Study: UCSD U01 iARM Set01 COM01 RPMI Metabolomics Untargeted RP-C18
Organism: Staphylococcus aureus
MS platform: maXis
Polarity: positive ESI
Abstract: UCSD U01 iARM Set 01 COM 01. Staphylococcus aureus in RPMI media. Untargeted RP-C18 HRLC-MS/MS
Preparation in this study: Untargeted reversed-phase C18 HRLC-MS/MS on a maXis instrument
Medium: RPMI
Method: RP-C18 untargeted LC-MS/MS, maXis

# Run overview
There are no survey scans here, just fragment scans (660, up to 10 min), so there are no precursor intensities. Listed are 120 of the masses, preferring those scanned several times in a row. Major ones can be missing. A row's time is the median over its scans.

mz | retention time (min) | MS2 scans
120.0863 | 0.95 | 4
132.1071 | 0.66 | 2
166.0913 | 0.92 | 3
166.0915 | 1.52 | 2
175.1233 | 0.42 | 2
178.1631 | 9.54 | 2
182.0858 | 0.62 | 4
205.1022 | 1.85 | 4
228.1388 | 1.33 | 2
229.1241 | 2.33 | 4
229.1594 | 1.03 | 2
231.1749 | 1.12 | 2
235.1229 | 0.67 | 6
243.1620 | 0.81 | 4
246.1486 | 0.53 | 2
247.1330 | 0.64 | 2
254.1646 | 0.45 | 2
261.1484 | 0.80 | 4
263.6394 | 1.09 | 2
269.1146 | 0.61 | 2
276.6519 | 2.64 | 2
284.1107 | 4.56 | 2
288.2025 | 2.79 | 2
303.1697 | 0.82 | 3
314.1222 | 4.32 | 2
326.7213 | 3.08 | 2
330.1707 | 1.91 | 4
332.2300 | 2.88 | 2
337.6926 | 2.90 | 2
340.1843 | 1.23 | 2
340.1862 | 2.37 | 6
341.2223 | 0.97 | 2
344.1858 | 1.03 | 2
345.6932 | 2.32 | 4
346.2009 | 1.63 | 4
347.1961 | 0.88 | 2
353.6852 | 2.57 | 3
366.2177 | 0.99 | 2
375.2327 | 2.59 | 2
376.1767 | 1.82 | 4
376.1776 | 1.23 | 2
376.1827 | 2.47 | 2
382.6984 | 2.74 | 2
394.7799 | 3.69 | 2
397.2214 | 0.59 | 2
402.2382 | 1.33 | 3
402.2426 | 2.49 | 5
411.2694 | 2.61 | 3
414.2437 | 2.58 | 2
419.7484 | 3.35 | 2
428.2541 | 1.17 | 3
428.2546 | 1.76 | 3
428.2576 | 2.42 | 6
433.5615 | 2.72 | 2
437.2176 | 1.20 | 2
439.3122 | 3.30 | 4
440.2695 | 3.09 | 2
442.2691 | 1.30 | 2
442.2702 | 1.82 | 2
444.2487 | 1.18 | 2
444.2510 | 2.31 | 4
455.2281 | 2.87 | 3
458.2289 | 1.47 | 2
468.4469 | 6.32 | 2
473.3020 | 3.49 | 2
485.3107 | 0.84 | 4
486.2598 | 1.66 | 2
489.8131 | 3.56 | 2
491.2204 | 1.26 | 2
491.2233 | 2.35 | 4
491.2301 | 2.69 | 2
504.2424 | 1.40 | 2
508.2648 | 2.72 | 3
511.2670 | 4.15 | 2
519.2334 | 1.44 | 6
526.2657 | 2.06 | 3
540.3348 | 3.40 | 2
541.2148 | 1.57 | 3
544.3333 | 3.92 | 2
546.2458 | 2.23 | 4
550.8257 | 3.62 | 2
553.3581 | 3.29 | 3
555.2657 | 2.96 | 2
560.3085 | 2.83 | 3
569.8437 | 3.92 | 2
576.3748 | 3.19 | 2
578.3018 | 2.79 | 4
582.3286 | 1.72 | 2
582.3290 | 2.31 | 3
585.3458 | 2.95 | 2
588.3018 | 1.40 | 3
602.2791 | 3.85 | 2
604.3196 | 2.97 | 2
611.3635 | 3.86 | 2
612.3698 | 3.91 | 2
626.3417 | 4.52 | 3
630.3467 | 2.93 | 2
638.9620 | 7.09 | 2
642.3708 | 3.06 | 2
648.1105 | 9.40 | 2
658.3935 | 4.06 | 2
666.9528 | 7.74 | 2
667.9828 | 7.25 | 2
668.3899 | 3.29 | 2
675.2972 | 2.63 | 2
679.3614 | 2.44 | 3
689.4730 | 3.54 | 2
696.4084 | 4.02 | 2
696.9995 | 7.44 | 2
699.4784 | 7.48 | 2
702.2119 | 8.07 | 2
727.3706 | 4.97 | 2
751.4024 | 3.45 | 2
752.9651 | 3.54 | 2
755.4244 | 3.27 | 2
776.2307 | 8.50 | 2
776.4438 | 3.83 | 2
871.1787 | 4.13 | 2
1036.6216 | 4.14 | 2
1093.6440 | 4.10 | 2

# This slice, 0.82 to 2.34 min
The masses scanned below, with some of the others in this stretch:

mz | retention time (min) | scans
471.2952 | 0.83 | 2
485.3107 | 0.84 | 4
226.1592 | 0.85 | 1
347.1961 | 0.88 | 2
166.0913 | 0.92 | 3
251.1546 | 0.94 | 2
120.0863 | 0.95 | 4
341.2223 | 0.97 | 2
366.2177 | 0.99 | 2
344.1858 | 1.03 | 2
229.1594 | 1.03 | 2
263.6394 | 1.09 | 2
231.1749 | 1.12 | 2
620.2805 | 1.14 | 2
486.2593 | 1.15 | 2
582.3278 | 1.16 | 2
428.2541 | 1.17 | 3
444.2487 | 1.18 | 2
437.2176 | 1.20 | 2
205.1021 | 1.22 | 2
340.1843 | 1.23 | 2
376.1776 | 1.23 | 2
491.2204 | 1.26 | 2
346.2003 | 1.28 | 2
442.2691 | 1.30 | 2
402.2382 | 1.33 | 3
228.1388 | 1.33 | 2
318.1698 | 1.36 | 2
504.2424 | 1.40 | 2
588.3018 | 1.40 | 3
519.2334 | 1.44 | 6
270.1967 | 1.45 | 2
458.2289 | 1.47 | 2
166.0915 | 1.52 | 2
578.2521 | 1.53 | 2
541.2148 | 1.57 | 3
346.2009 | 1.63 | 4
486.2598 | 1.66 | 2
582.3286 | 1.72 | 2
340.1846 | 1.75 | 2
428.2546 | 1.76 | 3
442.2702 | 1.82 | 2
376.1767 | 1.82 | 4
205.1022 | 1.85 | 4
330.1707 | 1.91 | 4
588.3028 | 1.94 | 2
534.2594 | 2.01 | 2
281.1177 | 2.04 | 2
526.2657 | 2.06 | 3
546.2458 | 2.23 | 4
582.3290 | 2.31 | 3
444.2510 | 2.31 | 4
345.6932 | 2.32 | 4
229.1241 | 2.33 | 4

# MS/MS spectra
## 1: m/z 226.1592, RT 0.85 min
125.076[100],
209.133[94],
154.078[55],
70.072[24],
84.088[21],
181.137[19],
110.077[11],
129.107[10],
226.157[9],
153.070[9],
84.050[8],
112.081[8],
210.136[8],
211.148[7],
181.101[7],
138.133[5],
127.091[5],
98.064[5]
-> Precursor loses NH3 to 209.133, CH3NO to 181.137.

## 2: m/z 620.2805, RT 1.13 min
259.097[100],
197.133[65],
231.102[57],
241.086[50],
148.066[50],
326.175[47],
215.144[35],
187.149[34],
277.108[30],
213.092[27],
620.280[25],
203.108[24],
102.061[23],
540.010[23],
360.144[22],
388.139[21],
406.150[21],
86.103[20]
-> Likely formula C25H41N5O13 ([M+H]+, ion C25H42N5O13+). Likely class: Polypeptides.
Fragment ions: 187.149: C14H19+; 197.133: C15H17+; 203.108: C13H15O2+; 213.092: C14H13O2+; 215.144: C15H19O+; 231.102: C14H15O3+; 241.086: C15H13O3+; 326.175: C20H24NO3+; 360.144: C14H22N3O8+; 388.139: C15H22N3O9+; 406.150: C15H24N3O10+; 620.280: C25H42N5O13+ precursor

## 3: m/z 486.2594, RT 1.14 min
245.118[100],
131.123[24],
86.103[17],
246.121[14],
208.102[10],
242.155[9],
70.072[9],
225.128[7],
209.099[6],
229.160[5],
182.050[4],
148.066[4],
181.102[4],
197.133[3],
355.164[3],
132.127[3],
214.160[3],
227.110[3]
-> Tentative composition C21H36N5O8+.
Fragment ions: 225.128: C16H17O+; 229.160: C16H21O+; 242.155: C16H20NO+; 245.118: C15H17O3+

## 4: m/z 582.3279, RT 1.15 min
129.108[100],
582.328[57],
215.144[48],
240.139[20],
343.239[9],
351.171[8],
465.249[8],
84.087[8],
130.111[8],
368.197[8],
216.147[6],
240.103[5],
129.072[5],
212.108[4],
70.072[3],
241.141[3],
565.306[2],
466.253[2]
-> Likely formula C26H43N7O8 ([M+H]+, ion C26H44N7O8+).

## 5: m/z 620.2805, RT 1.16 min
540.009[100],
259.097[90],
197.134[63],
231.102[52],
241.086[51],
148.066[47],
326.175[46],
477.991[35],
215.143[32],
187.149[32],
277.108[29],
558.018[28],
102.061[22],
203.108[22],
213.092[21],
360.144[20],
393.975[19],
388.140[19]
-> Elutes with scan 4, and together they fit one molecule, C26H43N7O8, as [M+H]+ there and [M+K]+ here. From this scan alone: Likely formula C25H41N5O13 ([M+H]+, ion C25H42N5O13+). Likely class: Polypeptides.
Fragment ions: 187.149: C14H19+; 197.134: C15H17+; 203.108: C13H15O2+; 213.092: C14H13O2+; 215.143: C15H19O+; 231.102: C14H15O3+; 241.086: C15H13O3+; 326.175: C20H24NO3+; 360.144: C14H22N3O8+

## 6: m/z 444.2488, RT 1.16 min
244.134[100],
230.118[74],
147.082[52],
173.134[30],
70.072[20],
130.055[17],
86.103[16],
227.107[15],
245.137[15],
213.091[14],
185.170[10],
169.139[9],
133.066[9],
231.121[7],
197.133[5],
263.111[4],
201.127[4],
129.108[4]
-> Tentative composition C19H34N5O7+. This scan alone may not settle the call.
Fragment ions: 133.066: C9H9O+; 147.082: C10H11O+; 173.134: C13H17+; 197.133: C15H17+; 213.091: C14H13O2+; 227.107: C15H15O2+; 230.118: C14H16NO2+; 244.134: C15H18NO2+

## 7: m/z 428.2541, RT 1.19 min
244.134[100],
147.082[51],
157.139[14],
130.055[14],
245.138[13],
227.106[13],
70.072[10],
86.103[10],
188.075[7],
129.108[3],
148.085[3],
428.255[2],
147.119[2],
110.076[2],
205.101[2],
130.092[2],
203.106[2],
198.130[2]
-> Tentative composition C19H34N5O6+. Much of the strong signal is not assigned to this ion.

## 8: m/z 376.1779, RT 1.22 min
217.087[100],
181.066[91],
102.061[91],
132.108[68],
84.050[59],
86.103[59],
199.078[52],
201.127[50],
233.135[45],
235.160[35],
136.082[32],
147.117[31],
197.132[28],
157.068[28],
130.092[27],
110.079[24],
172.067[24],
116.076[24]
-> Precursor loses C2H8NO4P to 235.160. Fragments with one fitting formula: 147.117 C11H15+.

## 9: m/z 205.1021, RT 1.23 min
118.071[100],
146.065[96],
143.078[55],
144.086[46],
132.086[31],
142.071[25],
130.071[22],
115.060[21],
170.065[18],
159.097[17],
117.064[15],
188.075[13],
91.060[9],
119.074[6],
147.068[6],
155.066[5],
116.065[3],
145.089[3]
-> Precursor loses NH3 to 188.075, H2O + NH3 to 170.065, CH2O2 to 159.097, C2H5NO2 to 130.071.

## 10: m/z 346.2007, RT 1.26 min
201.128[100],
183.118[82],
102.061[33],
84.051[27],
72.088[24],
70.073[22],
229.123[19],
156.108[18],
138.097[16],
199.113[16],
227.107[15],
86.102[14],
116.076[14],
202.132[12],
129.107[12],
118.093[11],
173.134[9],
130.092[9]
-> Tentative composition C15H28N3O6+. The call may need more than this one scan.
Fragment ions: 173.134: C13H17+; 183.118: C14H15+; 199.113: C14H15O+; 201.128: C14H17O+
Structure candidates for C15H27N3O6 [M+H]+, most likely first: Leu-Val-Asp, CC(C)CC(N)C(=O)NC(C(=O)NC(CC(=O)O)C(=O)O)C(C)C: 24%; Ile-Val-Asp, CCC(C)C(N)C(=O)NC(C(=O)NC(CC(=O)O)C(=O)O)C(C)C: 6%; something else: 70%

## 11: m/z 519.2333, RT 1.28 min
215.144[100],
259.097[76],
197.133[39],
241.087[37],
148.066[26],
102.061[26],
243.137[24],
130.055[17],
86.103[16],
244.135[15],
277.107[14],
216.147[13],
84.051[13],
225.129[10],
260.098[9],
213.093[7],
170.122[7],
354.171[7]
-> Likely formula C21H34N4O11 ([M+H]+, ion C21H35N4O11+). Likely class: Polypeptides. This scan alone may not settle the call.
Fragment ions: 197.133: C15H17+; 213.093: C14H13O2+; 215.144: C15H19O+; 225.129: C16H17O+; 241.087: C15H13O3+; 243.137: C16H19O2+; 244.135: C15H18NO2+
Structure candidates for C21H34N4O11 [M+H]+, most likely first: CC(C)CC(NC(=O)C(N)CCC(=O)O)C(=O)NC(CCC(=O)O)C(=O)NC(CCC(=O)O)C(=O)O (in silico): 13%; something else: 87%

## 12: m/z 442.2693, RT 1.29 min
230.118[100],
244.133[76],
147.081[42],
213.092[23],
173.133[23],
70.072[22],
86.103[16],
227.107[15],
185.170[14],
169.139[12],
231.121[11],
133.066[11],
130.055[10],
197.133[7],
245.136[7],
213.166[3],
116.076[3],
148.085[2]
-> Likely formula C20H35N5O6 ([M+H]+, ion C20H36N5O6+). This scan alone may not settle the call.
Fragment ions: 133.066: C9H9O+; 147.081: C10H11O+; 173.133: C13H17+; 197.133: C15H17+; 213.092: C14H13O2+; 227.107: C15H15O2+; 230.118: C14H16NO2+
Structure candidates for C20H35N5O6 [M+H]+, most likely first: CCC(C)C(N)C(=O)NC(C(=O)N1CCCC1C(=O)NC(CC(N)=O)C(=O)O)C(C)C (in silico): 7%; CC(C)CC(N)C(=O)NC(C(=O)N1CCCC1C(=O)NC(CC(N)=O)C(=O)O)C(C)C (in silico): 3%; something else: 90%

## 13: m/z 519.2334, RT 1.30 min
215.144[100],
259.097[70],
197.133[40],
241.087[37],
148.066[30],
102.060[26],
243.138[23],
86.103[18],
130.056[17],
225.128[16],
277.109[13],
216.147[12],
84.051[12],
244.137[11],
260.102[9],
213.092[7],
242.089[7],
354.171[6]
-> Likely formula C21H34N4O11 ([M+H]+, ion C21H35N4O11+). Likely class: Polypeptides. This scan alone may not settle the call.
Fragment ions: 197.133: C15H17+; 213.092: C14H13O2+; 215.144: C15H19O+; 225.128: C16H17O+; 241.087: C15H13O3+; 243.138: C16H19O2+
Structure candidates for C21H34N4O11 [M+H]+, most likely first: CC(C)CC(NC(=O)C(N)CCC(=O)O)C(=O)NC(CCC(=O)O)C(=O)NC(CCC(=O)O)C(=O)O (in silico): 12%; something else: 88%

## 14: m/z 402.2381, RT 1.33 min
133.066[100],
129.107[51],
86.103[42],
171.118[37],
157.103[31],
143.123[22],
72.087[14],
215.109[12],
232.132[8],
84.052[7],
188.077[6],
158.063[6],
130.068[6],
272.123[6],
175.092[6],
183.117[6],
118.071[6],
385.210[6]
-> Tentative composition C17H32N5O6+. The call may need more than this one scan.
Fragment ions: 133.066: C9H9O+; 157.103: C12H13+; 171.118: C13H15+; 183.117: C14H15+; 188.077: C5H10N5O3+; 232.132: C14H18NO2+; 272.123: C11H18N3O5+; 385.210: C17H29N4O6+

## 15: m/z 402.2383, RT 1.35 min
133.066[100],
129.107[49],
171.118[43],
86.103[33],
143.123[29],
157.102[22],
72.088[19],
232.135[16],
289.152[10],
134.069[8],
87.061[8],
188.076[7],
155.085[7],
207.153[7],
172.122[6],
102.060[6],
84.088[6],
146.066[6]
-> Tentative composition C17H32N5O6+. The call may need more than this one scan.
Fragment ions: 133.066: C9H9O+; 155.085: C12H11+; 157.102: C12H13+; 171.118: C13H15+; 232.135: C14H18NO2+

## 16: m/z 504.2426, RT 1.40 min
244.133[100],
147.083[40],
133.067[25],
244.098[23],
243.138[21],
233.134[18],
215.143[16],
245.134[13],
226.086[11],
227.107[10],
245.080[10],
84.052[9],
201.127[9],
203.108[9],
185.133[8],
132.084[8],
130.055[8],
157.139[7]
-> Ranked ion formulas (unconfirmed): C27H38NO6S+, score 0.16.

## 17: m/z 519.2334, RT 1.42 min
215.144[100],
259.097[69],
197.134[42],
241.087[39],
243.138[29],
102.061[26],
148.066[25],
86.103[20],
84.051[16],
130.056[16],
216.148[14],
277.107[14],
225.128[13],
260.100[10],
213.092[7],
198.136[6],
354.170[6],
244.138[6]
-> Likely formula C21H34N4O11 ([M+H]+, ion C21H35N4O11+). This scan alone may not settle the call.
Fragment ions: 197.134: C15H17+; 213.092: C14H13O2+; 215.144: C15H19O+; 225.128: C16H17O+; 241.087: C15H13O3+; 243.138: C16H19O2+
Structure candidates for C21H34N4O11 [M+H]+, most likely first: CC(C)CC(NC(=O)C(N)CCC(=O)O)C(=O)NC(CCC(=O)O)C(=O)NC(CCC(=O)O)C(=O)O (in silico): 12%; something else: 88%

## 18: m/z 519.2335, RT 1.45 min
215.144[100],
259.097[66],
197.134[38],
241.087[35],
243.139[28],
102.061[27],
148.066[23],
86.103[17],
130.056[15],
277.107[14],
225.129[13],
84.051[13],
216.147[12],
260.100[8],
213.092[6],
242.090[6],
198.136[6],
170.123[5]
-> Likely formula C21H34N4O11 ([M+H]+, ion C21H35N4O11+). This scan alone may not settle the call.
Fragment ions: 197.134: C15H17+; 213.092: C14H13O2+; 215.144: C15H19O+; 225.129: C16H17O+; 241.087: C15H13O3+; 243.139: C16H19O2+
Structure candidates for C21H34N4O11 [M+H]+, most likely first: CC(C)CC(NC(=O)C(N)CCC(=O)O)C(=O)NC(CCC(=O)O)C(=O)NC(CCC(=O)O)C(=O)O (in silico): 11%; something else: 89%

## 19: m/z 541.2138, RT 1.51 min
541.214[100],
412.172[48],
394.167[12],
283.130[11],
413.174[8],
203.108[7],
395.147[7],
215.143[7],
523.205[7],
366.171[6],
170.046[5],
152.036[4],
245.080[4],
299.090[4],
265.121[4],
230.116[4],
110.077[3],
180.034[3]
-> Tentative composition C21H34N4NaO11+.
Fragment ions: 152.036: C7H6NO3+; 170.046: C7H8NO4+; 203.108: C13H15O2+; 394.167: C14H29NNaO10+; 523.205: C21H32N4NaO10+; 541.214: C21H34N4NaO11+ precursor

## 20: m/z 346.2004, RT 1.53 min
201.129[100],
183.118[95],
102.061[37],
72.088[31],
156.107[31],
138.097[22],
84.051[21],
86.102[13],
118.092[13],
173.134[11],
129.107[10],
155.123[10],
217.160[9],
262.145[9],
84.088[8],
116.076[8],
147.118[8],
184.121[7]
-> Tentative composition C15H28N3O6+. The call may need more than this one scan.
Fragment ions: 147.118: C11H15+; 173.134: C13H17+; 183.118: C14H15+; 201.129: C14H17O+
Structure candidates for C15H27N3O6 [M+H]+, most likely first: Leu-Val-Asp, CC(C)CC(N)C(=O)NC(C(=O)NC(CC(=O)O)C(=O)O)C(C)C: 24%; Ile-Val-Asp, CCC(C)C(N)C(=O)NC(C(=O)NC(CC(=O)O)C(=O)O)C(C)C: 6%; something else: 70%

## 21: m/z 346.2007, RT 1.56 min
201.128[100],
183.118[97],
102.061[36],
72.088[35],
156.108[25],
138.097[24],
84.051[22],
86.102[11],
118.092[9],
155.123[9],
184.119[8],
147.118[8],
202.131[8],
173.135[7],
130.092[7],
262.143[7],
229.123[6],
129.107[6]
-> Tentative composition C15H28N3O6+. The call may need more than this one scan.
Fragment ions: 147.118: C11H15+; 183.118: C14H15+; 201.128: C14H17O+
Structure candidates for C15H27N3O6 [M+H]+, most likely first: Leu-Val-Asp, CC(C)CC(N)C(=O)NC(C(=O)NC(CC(=O)O)C(=O)O)C(C)C: 24%; Ile-Val-Asp, CCC(C)C(N)C(=O)NC(C(=O)NC(CC(=O)O)C(=O)O)C(C)C: 6%; something else: 70%

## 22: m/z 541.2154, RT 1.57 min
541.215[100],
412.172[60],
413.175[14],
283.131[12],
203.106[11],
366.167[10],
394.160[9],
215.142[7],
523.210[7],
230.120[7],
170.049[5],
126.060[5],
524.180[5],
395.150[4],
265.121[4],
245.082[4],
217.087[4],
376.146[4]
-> Tentative composition C21H34N4NaO11+.
Fragment ions: 217.087: C13H13O3+; 230.120: C14H16NO2+; 376.146: C16H23N3NaO6+; 541.215: C21H34N4NaO11+ precursor

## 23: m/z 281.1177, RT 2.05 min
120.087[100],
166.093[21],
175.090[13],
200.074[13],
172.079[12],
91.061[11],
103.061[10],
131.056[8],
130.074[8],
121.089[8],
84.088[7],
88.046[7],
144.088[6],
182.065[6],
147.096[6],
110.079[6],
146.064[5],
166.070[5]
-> [M+H]+ of C13H16N2O5; probably Asp-Phe, NC(CC(=O)O)C(=O)NC(Cc1ccccc1)C(=O)O or a near isomer.

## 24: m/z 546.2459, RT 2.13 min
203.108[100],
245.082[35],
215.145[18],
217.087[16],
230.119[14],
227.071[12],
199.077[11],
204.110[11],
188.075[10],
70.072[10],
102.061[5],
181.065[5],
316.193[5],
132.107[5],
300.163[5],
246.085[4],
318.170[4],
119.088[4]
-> Likely formula C22H35N5O11 ([M+H]+, ion C22H36N5O11+).
Fragment ions: 181.065: C13H9O+; 199.077: C13H11O2+; 203.108: C13H15O2+; 215.145: C15H19O+; 217.087: C13H13O3+; 227.071: C14H11O3+; 230.119: C14H16NO2+; 300.163: C11H26NO8+; 316.193: C19H26NO3+
Structure candidates for C22H35N5O11 [M+H]+, most likely first: CC(C)C(NC(=O)C(CCC(=O)O)NC(=O)C(N)CC(=O)O)C(=O)N1CCCC1C(=O)NC(CO)C(=O)O (in silico): 13%; CC(C)C(NC(=O)C(CC(=O)O)NC(=O)C(N)CCC(=O)O)C(=O)N1CCCC1C(=O)NC(CO)C(=O)O (in silico): 4%; something else: 83%

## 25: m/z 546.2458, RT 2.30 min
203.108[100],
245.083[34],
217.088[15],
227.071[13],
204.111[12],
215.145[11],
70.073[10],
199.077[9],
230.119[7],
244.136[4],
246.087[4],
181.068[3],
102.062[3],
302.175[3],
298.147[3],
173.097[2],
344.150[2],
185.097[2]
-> Likely formula C22H35N5O11 ([M+H]+, ion C22H36N5O11+).
Fragment ions: 199.077: C13H11O2+; 203.108: C13H15O2+; 215.145: C15H19O+; 217.088: C13H13O3+; 227.071: C14H11O3+; 230.119: C14H16NO2+; 244.136: C15H18NO2+
Structure candidates for C22H35N5O11 [M+H]+, most likely first: CC(C)C(NC(=O)C(CCC(=O)O)NC(=O)C(N)CC(=O)O)C(=O)N1CCCC1C(=O)NC(CO)C(=O)O (in silico): 13%; CC(C)C(NC(=O)C(CC(=O)O)NC(=O)C(N)CCC(=O)O)C(=O)N1CCCC1C(=O)NC(CO)C(=O)O (in silico): 4%; something else: 83%

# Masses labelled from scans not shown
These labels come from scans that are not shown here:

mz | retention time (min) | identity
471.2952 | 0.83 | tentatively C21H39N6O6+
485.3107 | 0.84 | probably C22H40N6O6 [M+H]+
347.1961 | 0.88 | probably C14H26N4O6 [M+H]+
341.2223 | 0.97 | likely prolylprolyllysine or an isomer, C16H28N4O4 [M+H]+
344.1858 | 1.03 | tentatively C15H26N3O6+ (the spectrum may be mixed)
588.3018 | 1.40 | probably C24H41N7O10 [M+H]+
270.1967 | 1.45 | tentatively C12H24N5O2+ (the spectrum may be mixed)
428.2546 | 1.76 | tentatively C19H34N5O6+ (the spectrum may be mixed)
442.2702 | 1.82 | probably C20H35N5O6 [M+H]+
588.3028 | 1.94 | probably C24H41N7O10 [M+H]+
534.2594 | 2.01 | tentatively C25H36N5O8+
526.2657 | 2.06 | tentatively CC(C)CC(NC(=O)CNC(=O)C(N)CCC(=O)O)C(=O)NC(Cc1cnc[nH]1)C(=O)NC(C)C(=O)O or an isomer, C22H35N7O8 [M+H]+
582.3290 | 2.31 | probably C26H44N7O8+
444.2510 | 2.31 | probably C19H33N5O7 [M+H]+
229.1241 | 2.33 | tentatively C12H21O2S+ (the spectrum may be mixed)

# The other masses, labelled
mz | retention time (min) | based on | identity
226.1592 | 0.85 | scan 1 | no label
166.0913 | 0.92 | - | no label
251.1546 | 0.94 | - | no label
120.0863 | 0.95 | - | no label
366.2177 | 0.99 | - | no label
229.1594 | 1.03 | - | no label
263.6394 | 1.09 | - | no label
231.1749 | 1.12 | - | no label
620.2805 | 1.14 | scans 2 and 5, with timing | probably C25H41N5O13 [M+H]+, though it may just be [M+K]+ of the molecule that gives 582.3278 (C26H43N7O8)
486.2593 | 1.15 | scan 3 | tentatively C21H36N5O8+
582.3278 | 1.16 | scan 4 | probably C26H43N7O8 [M+H]+
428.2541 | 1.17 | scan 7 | tentatively C19H34N5O6+ (the spectrum may be mixed)
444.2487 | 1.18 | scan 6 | tentatively C19H34N5O7+
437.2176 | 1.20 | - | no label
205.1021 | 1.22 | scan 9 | no label
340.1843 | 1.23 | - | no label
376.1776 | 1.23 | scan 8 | no label
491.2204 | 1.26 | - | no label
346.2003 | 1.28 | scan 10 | tentatively C15H28N3O6+
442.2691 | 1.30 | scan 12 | probably C20H35N5O6 [M+H]+
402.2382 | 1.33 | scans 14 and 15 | tentatively C17H32N5O6+
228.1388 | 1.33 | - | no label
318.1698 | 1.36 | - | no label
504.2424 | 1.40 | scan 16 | no label
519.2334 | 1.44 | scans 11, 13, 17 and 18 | probably C21H34N4O11 [M+H]+
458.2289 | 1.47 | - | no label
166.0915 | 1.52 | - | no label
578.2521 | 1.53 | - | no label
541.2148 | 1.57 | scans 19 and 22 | tentatively C21H34N4NaO11+
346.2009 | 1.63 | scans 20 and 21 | tentatively C15H28N3O6+
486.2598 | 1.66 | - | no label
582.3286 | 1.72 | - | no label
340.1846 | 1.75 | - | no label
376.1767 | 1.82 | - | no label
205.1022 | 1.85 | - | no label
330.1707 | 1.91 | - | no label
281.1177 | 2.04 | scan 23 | likely Asp-Phe or an isomer, C13H16N2O5 [M+H]+
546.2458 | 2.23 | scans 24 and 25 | probably C22H35N5O11 [M+H]+
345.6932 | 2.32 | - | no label